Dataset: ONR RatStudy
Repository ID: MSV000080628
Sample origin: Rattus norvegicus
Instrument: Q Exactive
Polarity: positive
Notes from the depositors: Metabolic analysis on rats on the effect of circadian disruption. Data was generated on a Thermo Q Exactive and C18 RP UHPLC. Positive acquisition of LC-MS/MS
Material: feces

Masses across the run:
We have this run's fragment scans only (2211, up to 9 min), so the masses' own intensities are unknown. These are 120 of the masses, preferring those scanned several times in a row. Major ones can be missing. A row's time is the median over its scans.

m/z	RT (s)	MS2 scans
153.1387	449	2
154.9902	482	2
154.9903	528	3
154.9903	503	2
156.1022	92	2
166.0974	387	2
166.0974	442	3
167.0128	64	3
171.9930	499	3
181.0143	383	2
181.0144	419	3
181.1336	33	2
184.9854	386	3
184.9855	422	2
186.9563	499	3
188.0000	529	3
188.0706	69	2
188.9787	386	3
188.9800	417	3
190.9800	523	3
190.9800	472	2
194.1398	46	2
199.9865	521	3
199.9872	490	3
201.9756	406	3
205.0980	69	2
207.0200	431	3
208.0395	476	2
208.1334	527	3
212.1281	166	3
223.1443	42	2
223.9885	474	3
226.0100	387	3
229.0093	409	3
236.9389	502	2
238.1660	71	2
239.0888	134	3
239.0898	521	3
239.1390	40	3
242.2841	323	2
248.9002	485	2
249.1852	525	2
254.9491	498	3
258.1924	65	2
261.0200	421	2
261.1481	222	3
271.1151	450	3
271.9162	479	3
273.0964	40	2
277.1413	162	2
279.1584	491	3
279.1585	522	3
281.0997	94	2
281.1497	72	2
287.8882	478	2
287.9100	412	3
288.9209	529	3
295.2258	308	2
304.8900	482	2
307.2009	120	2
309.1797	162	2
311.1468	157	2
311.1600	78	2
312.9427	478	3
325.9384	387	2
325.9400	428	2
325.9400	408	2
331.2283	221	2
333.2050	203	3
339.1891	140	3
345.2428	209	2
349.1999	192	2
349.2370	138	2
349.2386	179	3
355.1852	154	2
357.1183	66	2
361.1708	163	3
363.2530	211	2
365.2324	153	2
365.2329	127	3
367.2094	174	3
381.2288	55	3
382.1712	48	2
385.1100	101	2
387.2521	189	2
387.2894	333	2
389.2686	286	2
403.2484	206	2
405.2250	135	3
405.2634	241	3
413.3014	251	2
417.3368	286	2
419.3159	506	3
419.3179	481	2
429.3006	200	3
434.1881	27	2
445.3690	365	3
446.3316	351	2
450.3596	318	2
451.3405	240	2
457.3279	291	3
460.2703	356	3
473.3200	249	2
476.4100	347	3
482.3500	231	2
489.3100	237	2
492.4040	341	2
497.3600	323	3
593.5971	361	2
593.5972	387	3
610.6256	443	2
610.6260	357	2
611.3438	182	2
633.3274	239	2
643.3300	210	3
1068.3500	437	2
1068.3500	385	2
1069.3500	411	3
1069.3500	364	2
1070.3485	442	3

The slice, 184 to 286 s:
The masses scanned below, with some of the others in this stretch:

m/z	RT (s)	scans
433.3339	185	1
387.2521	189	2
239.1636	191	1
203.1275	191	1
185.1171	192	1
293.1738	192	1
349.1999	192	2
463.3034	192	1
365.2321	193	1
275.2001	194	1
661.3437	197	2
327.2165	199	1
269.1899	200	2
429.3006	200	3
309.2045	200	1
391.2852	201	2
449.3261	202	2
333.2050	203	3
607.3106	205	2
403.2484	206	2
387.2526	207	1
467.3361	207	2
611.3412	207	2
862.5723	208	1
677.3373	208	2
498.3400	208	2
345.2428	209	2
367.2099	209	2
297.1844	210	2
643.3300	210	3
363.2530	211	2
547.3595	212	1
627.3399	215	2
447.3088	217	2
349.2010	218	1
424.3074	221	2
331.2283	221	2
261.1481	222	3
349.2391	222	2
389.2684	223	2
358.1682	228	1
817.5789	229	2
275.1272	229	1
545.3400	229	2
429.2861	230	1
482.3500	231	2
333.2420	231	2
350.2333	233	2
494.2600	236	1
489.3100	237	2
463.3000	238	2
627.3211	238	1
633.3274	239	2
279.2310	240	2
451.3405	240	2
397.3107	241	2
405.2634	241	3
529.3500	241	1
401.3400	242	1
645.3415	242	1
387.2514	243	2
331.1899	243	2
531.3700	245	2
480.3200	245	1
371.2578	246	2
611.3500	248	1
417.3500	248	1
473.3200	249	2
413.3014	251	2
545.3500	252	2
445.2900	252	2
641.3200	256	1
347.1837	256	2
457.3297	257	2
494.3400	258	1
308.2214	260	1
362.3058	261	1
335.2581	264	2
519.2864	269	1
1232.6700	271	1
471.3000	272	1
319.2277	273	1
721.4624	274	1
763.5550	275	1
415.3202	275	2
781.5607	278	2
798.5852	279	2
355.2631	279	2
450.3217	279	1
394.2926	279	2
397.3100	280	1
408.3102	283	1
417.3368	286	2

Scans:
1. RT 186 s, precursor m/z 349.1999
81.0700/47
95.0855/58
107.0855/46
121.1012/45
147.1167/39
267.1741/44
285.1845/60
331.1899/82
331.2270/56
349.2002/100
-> Ion formula C20H29O5+; adduct and structure open. Estimated probability 1.00.
Peaks:
- 81.0700: C6H9+
- 95.0855: C7H11+
- 107.0855: C8H11+
- 147.1167: C11H15+
- 267.1741: C19H23O+
- 285.1845: C19H25O2+
- 331.1899: C20H27O4+
- 349.2002: C20H29O5+ (precursor)

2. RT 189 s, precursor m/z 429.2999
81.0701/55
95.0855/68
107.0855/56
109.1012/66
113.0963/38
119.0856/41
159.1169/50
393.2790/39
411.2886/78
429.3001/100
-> Ion formula C27H41O4+; adduct and structure open. Estimated probability 1.00.
Peaks:
- 81.0701: C6H9+
- 95.0855: C7H11+
- 107.0855: C8H11+
- 109.1012: C8H13+
- 113.0963: C7H13O+
- 119.0856: C9H11+
- 159.1169: C12H15+
- 393.2790: C27H37O2+
- 411.2886: C27H39O3+
- 429.3001: C27H41O4+ (precursor)

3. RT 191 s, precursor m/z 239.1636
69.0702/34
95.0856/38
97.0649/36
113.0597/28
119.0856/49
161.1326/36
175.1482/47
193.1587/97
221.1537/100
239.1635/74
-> Ion formula C14H23O3+; adduct and structure open. Estimated probability 1.00.
Peaks:
- 69.0702: C5H9+
- 95.0856: C7H11+
- 97.0649: C6H9O+
- 113.0597: C6H9O2+
- 119.0856: C9H11+
- 161.1326: C12H17+
- 175.1482: C13H19+
- 193.1587: C13H21O+
- 221.1537: C14H21O2+
- 239.1635: C14H23O3+ (precursor)

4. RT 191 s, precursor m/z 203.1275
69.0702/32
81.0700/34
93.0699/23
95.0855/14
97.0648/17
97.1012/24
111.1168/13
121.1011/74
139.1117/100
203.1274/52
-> Sebacic acid, C10H18O4, [M+H]+, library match (level 2). SMILES O=C(O)CCCCCCCCC(=O)O.
Peaks:
- 69.0702: C5H9+
- 81.0700: C6H9+
- 93.0699: C7H9+
- 95.0855: C7H11+
- 97.0648: C6H9O+
- 97.1012: C7H13+
- 111.1168: C8H15+
- 139.1117: C9H15O+
- 203.1274: C10H19O4+ (precursor)

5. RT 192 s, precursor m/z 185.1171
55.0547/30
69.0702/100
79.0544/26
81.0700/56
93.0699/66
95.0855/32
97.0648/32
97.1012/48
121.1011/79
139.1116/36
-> Appears at about the same time as scan 4, and together they fit one molecule, C10H18O4, as [M+H]+ there and [M+H-H2O]+ here. The ion is then C10H17O3+.
Peaks:
- 55.0547: C4H7+
- 69.0702: C5H9+
- 79.0544: C6H7+
- 81.0700: C6H9+
- 93.0699: C7H9+
- 95.0855: C7H11+
- 97.0648: C6H9O+
- 97.1012: C7H13+
- 139.1116: C9H15O+
Candidates, with the chance of each:
- Sebacic acid, O=C(O)CCCCCCCCC(=O)O as [M+H-H2O]+, p=18%
- oxacycloundecane-2,11-dione, O=C1CCCCCCCCC(=O)O1 as [M+H]+, p=3%
- not listed, p=79%

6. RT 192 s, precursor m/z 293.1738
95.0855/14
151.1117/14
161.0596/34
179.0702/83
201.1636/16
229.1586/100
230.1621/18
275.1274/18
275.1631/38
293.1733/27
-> Tentative composition C17H25O4+. Estimated probability 0.80.
Peaks:
- 95.0855: C7H11+
- 151.1117: C10H15O+
- 161.0596: C10H9O2+
- 179.0702: C10H11O3+
- 201.1636: C15H21+
- 229.1586: C16H21O+
- 275.1631: C17H23O3+
- 293.1733: C17H25O4+ (precursor)

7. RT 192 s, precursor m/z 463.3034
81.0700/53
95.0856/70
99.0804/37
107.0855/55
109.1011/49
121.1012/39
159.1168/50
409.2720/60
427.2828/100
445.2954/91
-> Ion formula C27H43O6+; adduct and structure open. Estimated probability 1.00.
Peaks:
- 81.0700: C6H9+
- 95.0856: C7H11+
- 99.0804: C6H11O+
- 107.0855: C8H11+
- 109.1011: C8H13+
- 159.1168: C12H15+
- 409.2720: C27H37O3+
- 427.2828: C27H39O4+
- 445.2954: C27H41O5+

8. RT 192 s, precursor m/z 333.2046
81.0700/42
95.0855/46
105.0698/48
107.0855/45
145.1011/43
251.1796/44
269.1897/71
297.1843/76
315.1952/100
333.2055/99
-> Ion formula C20H29O4+; adduct and structure open. Estimated probability 1.00.
Peaks:
- 81.0700: C6H9+
- 95.0855: C7H11+
- 105.0698: C8H9+
- 107.0855: C8H11+
- 145.1011: C11H13+
- 251.1796: C19H23+
- 269.1897: C19H25O+
- 297.1843: C20H25O2+
- 315.1952: C20H27O3+
- 333.2055: C20H29O4+ (precursor)

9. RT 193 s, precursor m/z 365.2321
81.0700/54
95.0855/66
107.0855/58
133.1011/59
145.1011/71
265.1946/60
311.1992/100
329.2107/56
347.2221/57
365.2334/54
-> C21H33O5+; most likely C21H32O5 as [M+H]+. No structure assigned. Estimated probability 0.73.
Peaks:
- 81.0700: C6H9+
- 95.0855: C7H11+
- 107.0855: C8H11+
- 133.1011: C10H13+
- 145.1011: C11H13+
- 265.1946: C20H25+
- 311.1992: C21H27O2+
- 329.2107: C21H29O3+
- 347.2221: C21H31O4+
- 365.2334: C21H33O5+ (precursor)
Candidates for C21H32O5 [M+H]+, with the chance of each:
- Tetrahydrocortisone, CC12CCC(O)CC1CCC1C2C(=O)CC2(C)C1CCC2(O)C(=O)CO, p=10%
- 3a,11b,21-Trihydroxy-20-oxo-5b-pregnan-18-al, CC12CCC(O)CC1CCC1C2C(O)CC2(C=O)C(C(=O)CO)CCC12, p=10%
- Tetrahydroaldosterone, CC12CCC(O)CC1CCC1C2C2CC3(C(O)O2)C(C(=O)CO)CCC13, p=4%
- not listed, p=76%

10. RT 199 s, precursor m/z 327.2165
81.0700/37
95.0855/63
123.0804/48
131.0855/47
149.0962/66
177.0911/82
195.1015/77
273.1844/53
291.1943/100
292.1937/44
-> Ion formula C18H31O5+; adduct and structure open. Another ion of the same compound would help confirm this. Estimated probability 0.96.
Peaks:
- 81.0700: C6H9+
- 95.0855: C7H11+
- 123.0804: C8H11O+
- 131.0855: C10H11+
- 149.0962: C10H13O+
- 177.0911: C11H13O2+
- 195.1015: C11H15O3+
- 273.1844: C18H25O2+
- 291.1943: C18H27O3+

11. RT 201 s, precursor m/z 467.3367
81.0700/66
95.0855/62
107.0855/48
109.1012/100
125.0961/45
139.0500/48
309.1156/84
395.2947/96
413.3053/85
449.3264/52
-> Tentative composition C27H47O6+. Estimated probability 0.50.
Peaks:
- 81.0700: C6H9+
- 95.0855: C7H11+
- 107.0855: C8H11+
- 109.1012: C8H13+
- 125.0961: C8H13O+
- 395.2947: C27H39O2+
- 413.3053: C27H41O3+
- 449.3264: C27H45O5+

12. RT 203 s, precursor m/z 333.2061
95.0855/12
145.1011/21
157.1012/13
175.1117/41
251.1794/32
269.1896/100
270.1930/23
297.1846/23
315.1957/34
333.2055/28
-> Ion formula C20H29O4+; adduct and structure open. Estimated probability 1.00.
Peaks:
- 95.0855: C7H11+
- 145.1011: C11H13+
- 157.1012: C12H13+
- 175.1117: C12H15O+
- 251.1794: C19H23+
- 269.1896: C19H25O+
- 297.1846: C20H25O2+
- 315.1957: C20H27O3+
- 333.2055: C20H29O4+ (precursor)

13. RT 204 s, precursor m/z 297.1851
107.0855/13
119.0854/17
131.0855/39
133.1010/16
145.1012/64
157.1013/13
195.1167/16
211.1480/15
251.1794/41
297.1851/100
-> Ion formula C20H25O2+; adduct and structure open. Estimated probability 1.00.
Peaks:
- 107.0855: C8H11+
- 119.0854: C9H11+
- 131.0855: C10H11+
- 133.1010: C10H13+
- 145.1012: C11H13+
- 157.1013: C12H13+
- 195.1167: C15H15+
- 211.1480: C16H19+
- 251.1794: C19H23+
- 297.1851: C20H25O2+ (precursor)

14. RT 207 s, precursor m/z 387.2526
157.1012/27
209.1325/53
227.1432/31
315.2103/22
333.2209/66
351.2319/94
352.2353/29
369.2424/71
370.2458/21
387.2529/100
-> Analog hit: 3alpha,6beta,7beta,12alpha-Tetrahydroxy-5beta-cholan-24-oic Acid | CC(CCC(=O)O)C1CCC2C3C(O)C(O)C4CC(O)CCC4(C)C3CC(O)C12C | [M+H-2H2O]+ | delta -2.0157 | -H2. That gives C24H35O4+. Treat the relationship as a lead only.
Peaks:
- 157.1012: C12H13+
- 209.1325: C16H17+
- 227.1432: C16H19O+
- 315.2103: C24H27+
- 333.2209: C24H29O+
- 351.2319: C24H31O2+
- 369.2424: C24H33O3+
- 387.2529: C24H35O4+ (precursor)

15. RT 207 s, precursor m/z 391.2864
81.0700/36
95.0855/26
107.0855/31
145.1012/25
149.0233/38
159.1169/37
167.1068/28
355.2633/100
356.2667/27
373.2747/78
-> Ion formula C24H39O4+; adduct and structure open. Estimated probability 1.00.
Peaks:
- 81.0700: C6H9+
- 95.0855: C7H11+
- 107.0855: C8H11+
- 145.1012: C11H13+
- 149.0233: C8H5O3+
- 159.1169: C12H15+
- 167.1068: C10H15O2+
- 355.2633: C24H35O2+
- 373.2747: C24H37O3+

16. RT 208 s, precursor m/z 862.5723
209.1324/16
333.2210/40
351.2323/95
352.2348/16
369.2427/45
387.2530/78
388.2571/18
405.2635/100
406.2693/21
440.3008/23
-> C48H80NO12+; most likely C24H38O6 as [2M+NH4]+. No structure assigned. Another ion of the same compound would help confirm this. Estimated probability 0.83.
Peaks:
- 209.1324: C16H17+
- 333.2210: C24H29O+
- 351.2323: C24H31O2+
- 369.2427: C24H33O3+
- 387.2530: C24H35O4+
- 405.2635: C24H37O5+
- 440.3008: C24H42NO6+

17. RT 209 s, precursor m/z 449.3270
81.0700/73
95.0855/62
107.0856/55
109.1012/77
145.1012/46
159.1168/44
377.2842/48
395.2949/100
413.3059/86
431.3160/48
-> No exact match. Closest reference: a known compound, CC(C(O)CCC(C)(C)O)C1CCC2(O)C3=C(CCC12C)C1(C)CC(O)C(O)CC1C(=O)C3 ([M+H]+ 465.3211), shifted by -15.9949 (-O). Ion C27H45O5+, neutral C27H44O5. The formula is firmer than the structure.
Peaks:
- 81.0700: C6H9+
- 95.0855: C7H11+
- 107.0856: C8H11+
- 109.1012: C8H13+
- 145.1012: C11H13+
- 159.1168: C12H15+
- 377.2842: C27H37O+
- 395.2949: C27H39O2+
- 413.3059: C27H41O3+
- 431.3160: C27H43O4+

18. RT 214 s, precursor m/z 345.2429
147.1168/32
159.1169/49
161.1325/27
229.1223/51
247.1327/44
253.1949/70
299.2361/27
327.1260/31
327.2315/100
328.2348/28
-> Ion formula C22H33O3+; adduct and structure open. Estimated probability 0.99.
Peaks:
- 147.1168: C11H15+
- 159.1169: C12H15+
- 161.1325: C12H17+
- 229.1223: C15H17O2+
- 247.1327: C15H19O3+
- 253.1949: C19H25+
- 299.2361: C21H31O+
- 327.2315: C22H31O2+

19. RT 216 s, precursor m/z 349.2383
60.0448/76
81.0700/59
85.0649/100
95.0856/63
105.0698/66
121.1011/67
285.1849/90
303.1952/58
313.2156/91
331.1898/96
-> [M+H]+ of C21H32O4; a weak lead is Alfadolone, CC12CC(=O)C3C(CCC4CC(O)CCC43C)C1CCC2C(=O)CO or something close to it. Estimated probability 0.62.
Peaks:
- 81.0700: C6H9+
- 85.0649: C5H9O+
- 95.0856: C7H11+
- 105.0698: C8H9+
- 285.1849: C19H25O2+
- 303.1952: C19H27O3+
- 313.2156: C21H29O2+
Candidates, with the chance of each:
- Alfadolone, CC12CC(=O)C3C(CCC4CC(O)CCC43C)C1CCC2C(=O)CO as [M+H]+, p=45%
- CC(=O)C1CCC2C3CCC4CC(O)C(O)CC4(C)C3C(=O)CC12C as [M+H]+, p=7%
- CC(=O)C1(O)CCC2C3CCC4CC(O)CCC4(C)C3C(=O)CC21C as [M+H]+, p=6%
- CC12CCC(O)CC1CCC1C2C(O)CC2(C)C1CCC2(O)C(=O)CO as [M+H-H2O]+, p=6%
- not listed, p=36%

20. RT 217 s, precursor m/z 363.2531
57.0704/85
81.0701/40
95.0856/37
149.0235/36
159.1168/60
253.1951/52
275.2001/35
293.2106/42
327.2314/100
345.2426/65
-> C22H35O4+; most likely C22H34O4 as [M+H]+. No structure assigned. Estimated probability 0.91.
Peaks:
- 57.0704: C4H9+
- 81.0701: C6H9+
- 95.0856: C7H11+
- 149.0235: C8H5O3+
- 159.1168: C12H15+
- 253.1951: C19H25+
- 275.2001: C18H27O2+
- 293.2106: C18H29O3+
- 327.2314: C22H31O2+
- 345.2426: C22H33O3+

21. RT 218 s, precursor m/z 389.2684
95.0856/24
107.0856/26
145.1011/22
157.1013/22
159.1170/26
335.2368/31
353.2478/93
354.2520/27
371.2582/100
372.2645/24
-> Ion formula C24H37O4+; adduct and structure open. Estimated probability 1.00.
Peaks:
- 95.0856: C7H11+
- 107.0856: C8H11+
- 145.1011: C11H13+
- 157.1013: C12H13+
- 159.1170: C12H15+
- 335.2368: C24H31O+
- 353.2478: C24H33O2+
- 371.2582: C24H35O3+

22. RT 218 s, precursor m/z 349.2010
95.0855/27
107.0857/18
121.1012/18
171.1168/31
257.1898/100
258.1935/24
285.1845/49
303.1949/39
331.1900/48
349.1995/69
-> Ion formula C20H29O5+; adduct and structure open. Estimated probability 1.00.
Peaks:
- 95.0855: C7H11+
- 107.0857: C8H11+
- 171.1168: C13H15+
- 257.1898: C18H25O+
- 285.1845: C19H25O2+
- 303.1949: C19H27O3+
- 331.1900: C20H27O4+
- 349.1995: C20H29O5+ (precursor)

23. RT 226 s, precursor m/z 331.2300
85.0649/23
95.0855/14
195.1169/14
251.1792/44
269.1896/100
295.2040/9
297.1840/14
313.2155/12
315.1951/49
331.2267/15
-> Elutes with scan 19, and the two masses fit one molecule, C21H32O4, as [M+H]+ there and [M+H-H2O]+ here. Without that clue: By mass alone: 95.0855 C7H11+, 85.0649 C5H9O+. Formula: undetermined. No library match.

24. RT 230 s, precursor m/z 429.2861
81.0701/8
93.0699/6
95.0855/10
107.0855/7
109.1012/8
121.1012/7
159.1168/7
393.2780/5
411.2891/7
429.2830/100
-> Candidate ion formulas, none certain: C24H37N4O3+, score 0.79; C23H41O7+, score 0.14. If right, neutral C24H36N4O3, [M+H]+. Under C24H37N4O3+: peaks explained: 159.1168 C12H15+, 109.1012 C8H13+, 107.0855 C8H11+, 95.0855 C7H11+, 93.0699 C7H9+, 81.0701 C6H9+. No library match.

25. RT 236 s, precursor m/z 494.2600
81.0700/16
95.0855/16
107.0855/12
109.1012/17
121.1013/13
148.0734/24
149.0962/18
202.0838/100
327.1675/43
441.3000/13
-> Candidate ion formulas, none certain: C22H40NO11+, score 0.62. Under C22H40NO11+: assigned product ions: 149.0962 C10H13O+, 109.1012 C8H13+, 107.0855 C8H11+, 95.0855 C7H11+, 81.0700 C6H9+. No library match.

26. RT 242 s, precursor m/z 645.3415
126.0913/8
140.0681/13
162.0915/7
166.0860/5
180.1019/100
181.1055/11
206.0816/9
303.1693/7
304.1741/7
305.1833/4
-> Tentative composition C40H45N4O4+. Estimated probability 0.57.
Peaks:
- 126.0913: C7H12NO+
- 162.0915: C10H12NO+
- 166.0860: C9H12NO2+
- 180.1019: C10H14NO2+
- 206.0816: C11H12NO3+
- 303.1693: C17H23N2O3+

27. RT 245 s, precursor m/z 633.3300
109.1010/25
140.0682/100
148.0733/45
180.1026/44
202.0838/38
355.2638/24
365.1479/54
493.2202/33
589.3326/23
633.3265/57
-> By mass alone: 109.1010 C8H13+. Formula: undetermined. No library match.

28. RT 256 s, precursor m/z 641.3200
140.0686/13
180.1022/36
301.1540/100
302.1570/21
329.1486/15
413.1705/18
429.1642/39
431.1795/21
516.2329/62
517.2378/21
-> Formula: undetermined. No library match.

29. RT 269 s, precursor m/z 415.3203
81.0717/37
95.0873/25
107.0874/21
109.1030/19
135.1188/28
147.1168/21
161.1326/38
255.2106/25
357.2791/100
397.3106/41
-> Ion formula C27H43O3+; adduct and structure open. Estimated probability 1.00. Class: Steroids and steroid derivatives.
Peaks:
- 147.1168: C11H15+
- 161.1326: C12H17+
- 255.2106: C19H27+
- 357.2791: C24H37O2+
- 397.3106: C27H41O2+

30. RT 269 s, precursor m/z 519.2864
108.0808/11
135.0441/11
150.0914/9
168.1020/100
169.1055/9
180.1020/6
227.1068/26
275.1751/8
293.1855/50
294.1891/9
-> By mass alone: 150.0914 C9H12NO+, 108.0808 C7H10N+. Formula: undetermined. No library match.

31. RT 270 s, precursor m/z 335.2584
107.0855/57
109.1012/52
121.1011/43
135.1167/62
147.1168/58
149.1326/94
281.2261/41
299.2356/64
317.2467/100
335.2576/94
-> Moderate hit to 11-Keto-pregnanediol, C(C)(O)C1CCC2C3CCC4CC(O)CCC4(C)C3C(=O)CC12C; C21H34O3 as [M+H]+. The formula is firmer than the structure.
Peaks:
- 107.0855: C8H11+
- 109.1012: C8H13+
- 135.1167: C10H15+
- 147.1168: C11H15+
- 149.1326: C11H17+
- 281.2261: C21H29+
- 299.2356: C21H31O+
- 317.2467: C21H33O2+
- 335.2576: C21H35O3+ (precursor)

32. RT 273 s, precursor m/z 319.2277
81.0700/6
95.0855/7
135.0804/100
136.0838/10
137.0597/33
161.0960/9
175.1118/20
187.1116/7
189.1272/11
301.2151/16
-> Ion formula C20H31O3+; adduct and structure open. Estimated probability 0.99.
Peaks:
- 81.0700: C6H9+
- 95.0855: C7H11+
- 135.0804: C9H11O+
- 137.0597: C8H9O2+
- 161.0960: C11H13O+
- 175.1118: C12H15O+
- 187.1116: C13H15O+
- 189.1272: C13H17O+
- 301.2151: C20H29O2+

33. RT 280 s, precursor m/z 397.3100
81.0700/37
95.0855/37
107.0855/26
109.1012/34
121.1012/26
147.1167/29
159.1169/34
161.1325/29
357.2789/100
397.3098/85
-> Ion formula C27H41O2+; adduct and structure open. Estimated probability 1.00.
Peaks:
- 81.0700: C6H9+
- 95.0855: C7H11+
- 107.0855: C8H11+
- 109.1012: C8H13+
- 147.1167: C11H15+
- 159.1169: C12H15+
- 161.1325: C12H17+
- 357.2789: C24H37O2+
- 397.3098: C27H41O2+ (precursor)

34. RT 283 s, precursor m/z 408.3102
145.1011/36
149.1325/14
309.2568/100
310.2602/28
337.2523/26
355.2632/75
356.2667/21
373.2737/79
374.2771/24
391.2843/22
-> [M+NH4]+ of C24H38O4. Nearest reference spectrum 12-Ketolithocholic acid, C1CC2(C)C(CCC3C2CC(=O)C2(C)C(C(C)CCC(=O)O)CCC32)CC1O; the fit is partial, so an isomer is as likely.
Peaks:
- 145.1011: C11H13+
- 149.1325: C11H17+
- 309.2568: C23H33+
- 337.2523: C24H33O+
- 355.2632: C24H35O2+
- 373.2737: C24H37O3+
- 391.2843: C24H39O4+

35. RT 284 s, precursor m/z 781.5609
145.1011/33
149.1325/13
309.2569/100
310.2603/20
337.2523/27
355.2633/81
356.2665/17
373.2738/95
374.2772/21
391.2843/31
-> Ion formula C48H77O8+; adduct and structure open. Estimated probability 1.00. Class: Steroids and steroid derivatives.
Peaks:
- 145.1011: C11H13+
- 149.1325: C11H17+
- 309.2569: C23H33+
- 337.2523: C24H33O+
- 355.2633: C24H35O2+
- 373.2738: C24H37O3+
- 391.2843: C24H39O4+

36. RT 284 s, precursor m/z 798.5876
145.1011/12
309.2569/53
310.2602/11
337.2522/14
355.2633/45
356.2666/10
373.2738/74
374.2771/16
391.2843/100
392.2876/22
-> Comes out with scan 34, and together they fit one molecule, C24H38O4, as [M+NH4]+ there and [2M+NH4]+ here. Likely 12-Ketolithocholic acid, CC(CCC(=O)O)C1CCC2C3CCC4CC(O)CCC4(C)C3CC(=O)C12C or a close isomer (C24H38O4, [2M+NH4]+). Another ion of the same compound would help confirm this. Estimated probability 0.77.
Peaks:
- 145.1011: C11H13+
- 309.2569: C23H33+
- 337.2522: C24H33O+
- 355.2633: C24H35O2+
- 373.2738: C24H37O3+
- 391.2843: C24H39O4+

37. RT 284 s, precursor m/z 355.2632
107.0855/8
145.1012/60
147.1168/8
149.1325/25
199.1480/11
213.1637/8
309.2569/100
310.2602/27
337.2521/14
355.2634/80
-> Comes out with scan 36, and the two masses fit one molecule, C24H38O4, as [2M+NH4]+ there and [M+H-2H2O]+ here. The ion is then C24H35O2+.
Peaks:
- 107.0855: C8H11+
- 145.1012: C11H13+
- 147.1168: C11H15+
- 149.1325: C11H17+
- 199.1480: C15H19+
- 213.1637: C16H21+
- 309.2569: C23H33+
- 337.2521: C24H33O+
- 355.2634: C24H35O2+ (precursor)

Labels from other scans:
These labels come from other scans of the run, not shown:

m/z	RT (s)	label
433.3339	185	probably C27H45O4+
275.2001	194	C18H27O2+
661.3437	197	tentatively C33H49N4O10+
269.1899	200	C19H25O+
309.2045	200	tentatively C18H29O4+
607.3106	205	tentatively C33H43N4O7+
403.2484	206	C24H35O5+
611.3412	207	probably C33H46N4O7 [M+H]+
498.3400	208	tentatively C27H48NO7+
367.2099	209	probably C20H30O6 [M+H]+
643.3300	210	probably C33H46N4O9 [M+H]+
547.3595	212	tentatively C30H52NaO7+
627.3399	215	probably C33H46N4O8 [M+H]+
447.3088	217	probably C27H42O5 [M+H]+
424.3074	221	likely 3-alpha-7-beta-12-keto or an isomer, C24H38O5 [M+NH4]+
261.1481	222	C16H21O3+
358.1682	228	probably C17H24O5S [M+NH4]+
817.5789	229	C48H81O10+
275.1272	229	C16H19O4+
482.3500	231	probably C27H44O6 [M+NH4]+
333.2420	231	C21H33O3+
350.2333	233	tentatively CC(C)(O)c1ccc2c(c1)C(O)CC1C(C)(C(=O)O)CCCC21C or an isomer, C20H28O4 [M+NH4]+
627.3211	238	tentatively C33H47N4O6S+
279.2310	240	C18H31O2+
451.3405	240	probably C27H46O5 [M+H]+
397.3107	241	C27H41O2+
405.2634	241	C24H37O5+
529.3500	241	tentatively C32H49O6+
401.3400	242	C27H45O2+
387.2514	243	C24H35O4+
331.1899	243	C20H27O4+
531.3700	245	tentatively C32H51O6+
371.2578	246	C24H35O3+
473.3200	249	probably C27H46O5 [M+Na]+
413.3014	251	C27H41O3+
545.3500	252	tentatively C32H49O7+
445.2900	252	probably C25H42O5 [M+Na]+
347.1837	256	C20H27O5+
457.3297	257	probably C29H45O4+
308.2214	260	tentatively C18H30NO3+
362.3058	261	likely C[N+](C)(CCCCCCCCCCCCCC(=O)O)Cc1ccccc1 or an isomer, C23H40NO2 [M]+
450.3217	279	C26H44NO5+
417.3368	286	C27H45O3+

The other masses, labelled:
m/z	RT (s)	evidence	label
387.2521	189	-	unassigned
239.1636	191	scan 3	C14H23O3+
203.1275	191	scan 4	putatively Sebacic acid, C10H18O4 [M+H]+
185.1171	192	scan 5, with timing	probably [M+H-H2O]+ of the molecule that gives 203.1275 (putatively Sebacic acid)
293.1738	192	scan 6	tentatively C17H25O4+
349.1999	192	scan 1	C20H29O5+
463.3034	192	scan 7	C27H43O6+
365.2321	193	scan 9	probably C21H32O5 [M+H]+
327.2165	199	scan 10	probably C18H31O5+
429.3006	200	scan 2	C27H41O4+
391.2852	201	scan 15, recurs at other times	C24H39O4+ (perhaps background, or a peak's tail)
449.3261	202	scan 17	probably C27H44O5 [M+H]+
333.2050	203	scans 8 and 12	C20H29O4+
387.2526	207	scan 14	C24H35O4+
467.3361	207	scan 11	tentatively C27H47O6+
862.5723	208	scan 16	probably C24H38O6 [2M+NH4]+
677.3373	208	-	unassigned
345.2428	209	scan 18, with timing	probably [M+H-H2O]+ of the molecule that gives 363.2530 (C22H34O4)
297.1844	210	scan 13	C20H25O2+
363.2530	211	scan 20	probably C22H34O4 [M+H]+
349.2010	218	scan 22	C20H29O5+
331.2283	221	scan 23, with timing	probably [M+H-H2O]+ of the molecule that gives 349.2391 (tentatively Alfadolone or an isomer)
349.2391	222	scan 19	tentatively Alfadolone or an isomer, C21H32O4 [M+H]+
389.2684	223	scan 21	C24H37O4+
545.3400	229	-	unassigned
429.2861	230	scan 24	unassigned
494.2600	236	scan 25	unassigned
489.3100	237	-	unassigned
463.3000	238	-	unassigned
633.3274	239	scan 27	unassigned
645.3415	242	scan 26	tentatively C40H45N4O4+
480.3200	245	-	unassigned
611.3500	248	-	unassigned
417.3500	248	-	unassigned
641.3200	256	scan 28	unassigned
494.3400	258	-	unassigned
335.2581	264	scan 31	tentatively 11-Keto-pregnanediol or an isomer, C21H34O3 [M+H]+
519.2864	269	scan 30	unassigned
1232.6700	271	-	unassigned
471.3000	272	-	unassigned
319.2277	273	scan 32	C20H31O3+
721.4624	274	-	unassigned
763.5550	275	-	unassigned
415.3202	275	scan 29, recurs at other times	C27H43O3+ (perhaps background, or a peak's tail)
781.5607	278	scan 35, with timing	probably [2M+H]+ of the molecule that gives 798.5852 (likely 12-Ketolithocholic acid or an isomer)
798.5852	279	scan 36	likely 12-Ketolithocholic acid or an isomer, C24H38O4 [2M+NH4]+
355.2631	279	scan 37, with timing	probably [M+H-2H2O]+ of the molecule that gives 798.5852 (likely 12-Ketolithocholic acid or an isomer)
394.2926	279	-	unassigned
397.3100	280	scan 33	C27H41O2+
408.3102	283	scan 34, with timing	probably [M+NH4]+ of the molecule that gives 798.5852 (likely 12-Ketolithocholic acid or an isomer)

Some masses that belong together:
- At 191 s, 2 masses probably come from one molecule, putatively Sebacic acid (C10H18O4): 203.1275 [M+H]+ and 185.1171 [M+H-H2O]+.
- At 211 s, 2 masses probably come from one molecule, C22H34O4: 363.2530 [M+H]+ and 345.2428 [M+H-H2O]+.
- At 222 s, 2 masses probably come from one molecule, tentatively Alfadolone or an isomer (C21H32O4): 349.2391 [M+H]+ and 331.2283 [M+H-H2O]+.
- At 279 s, 4 masses probably come from one molecule, likely 12-Ketolithocholic acid or an isomer (C24H38O4): 798.5852 [2M+NH4]+, 408.3102 [M+NH4]+, 355.2631 [M+H-2H2O]+ and 781.5607 [2M+H]+.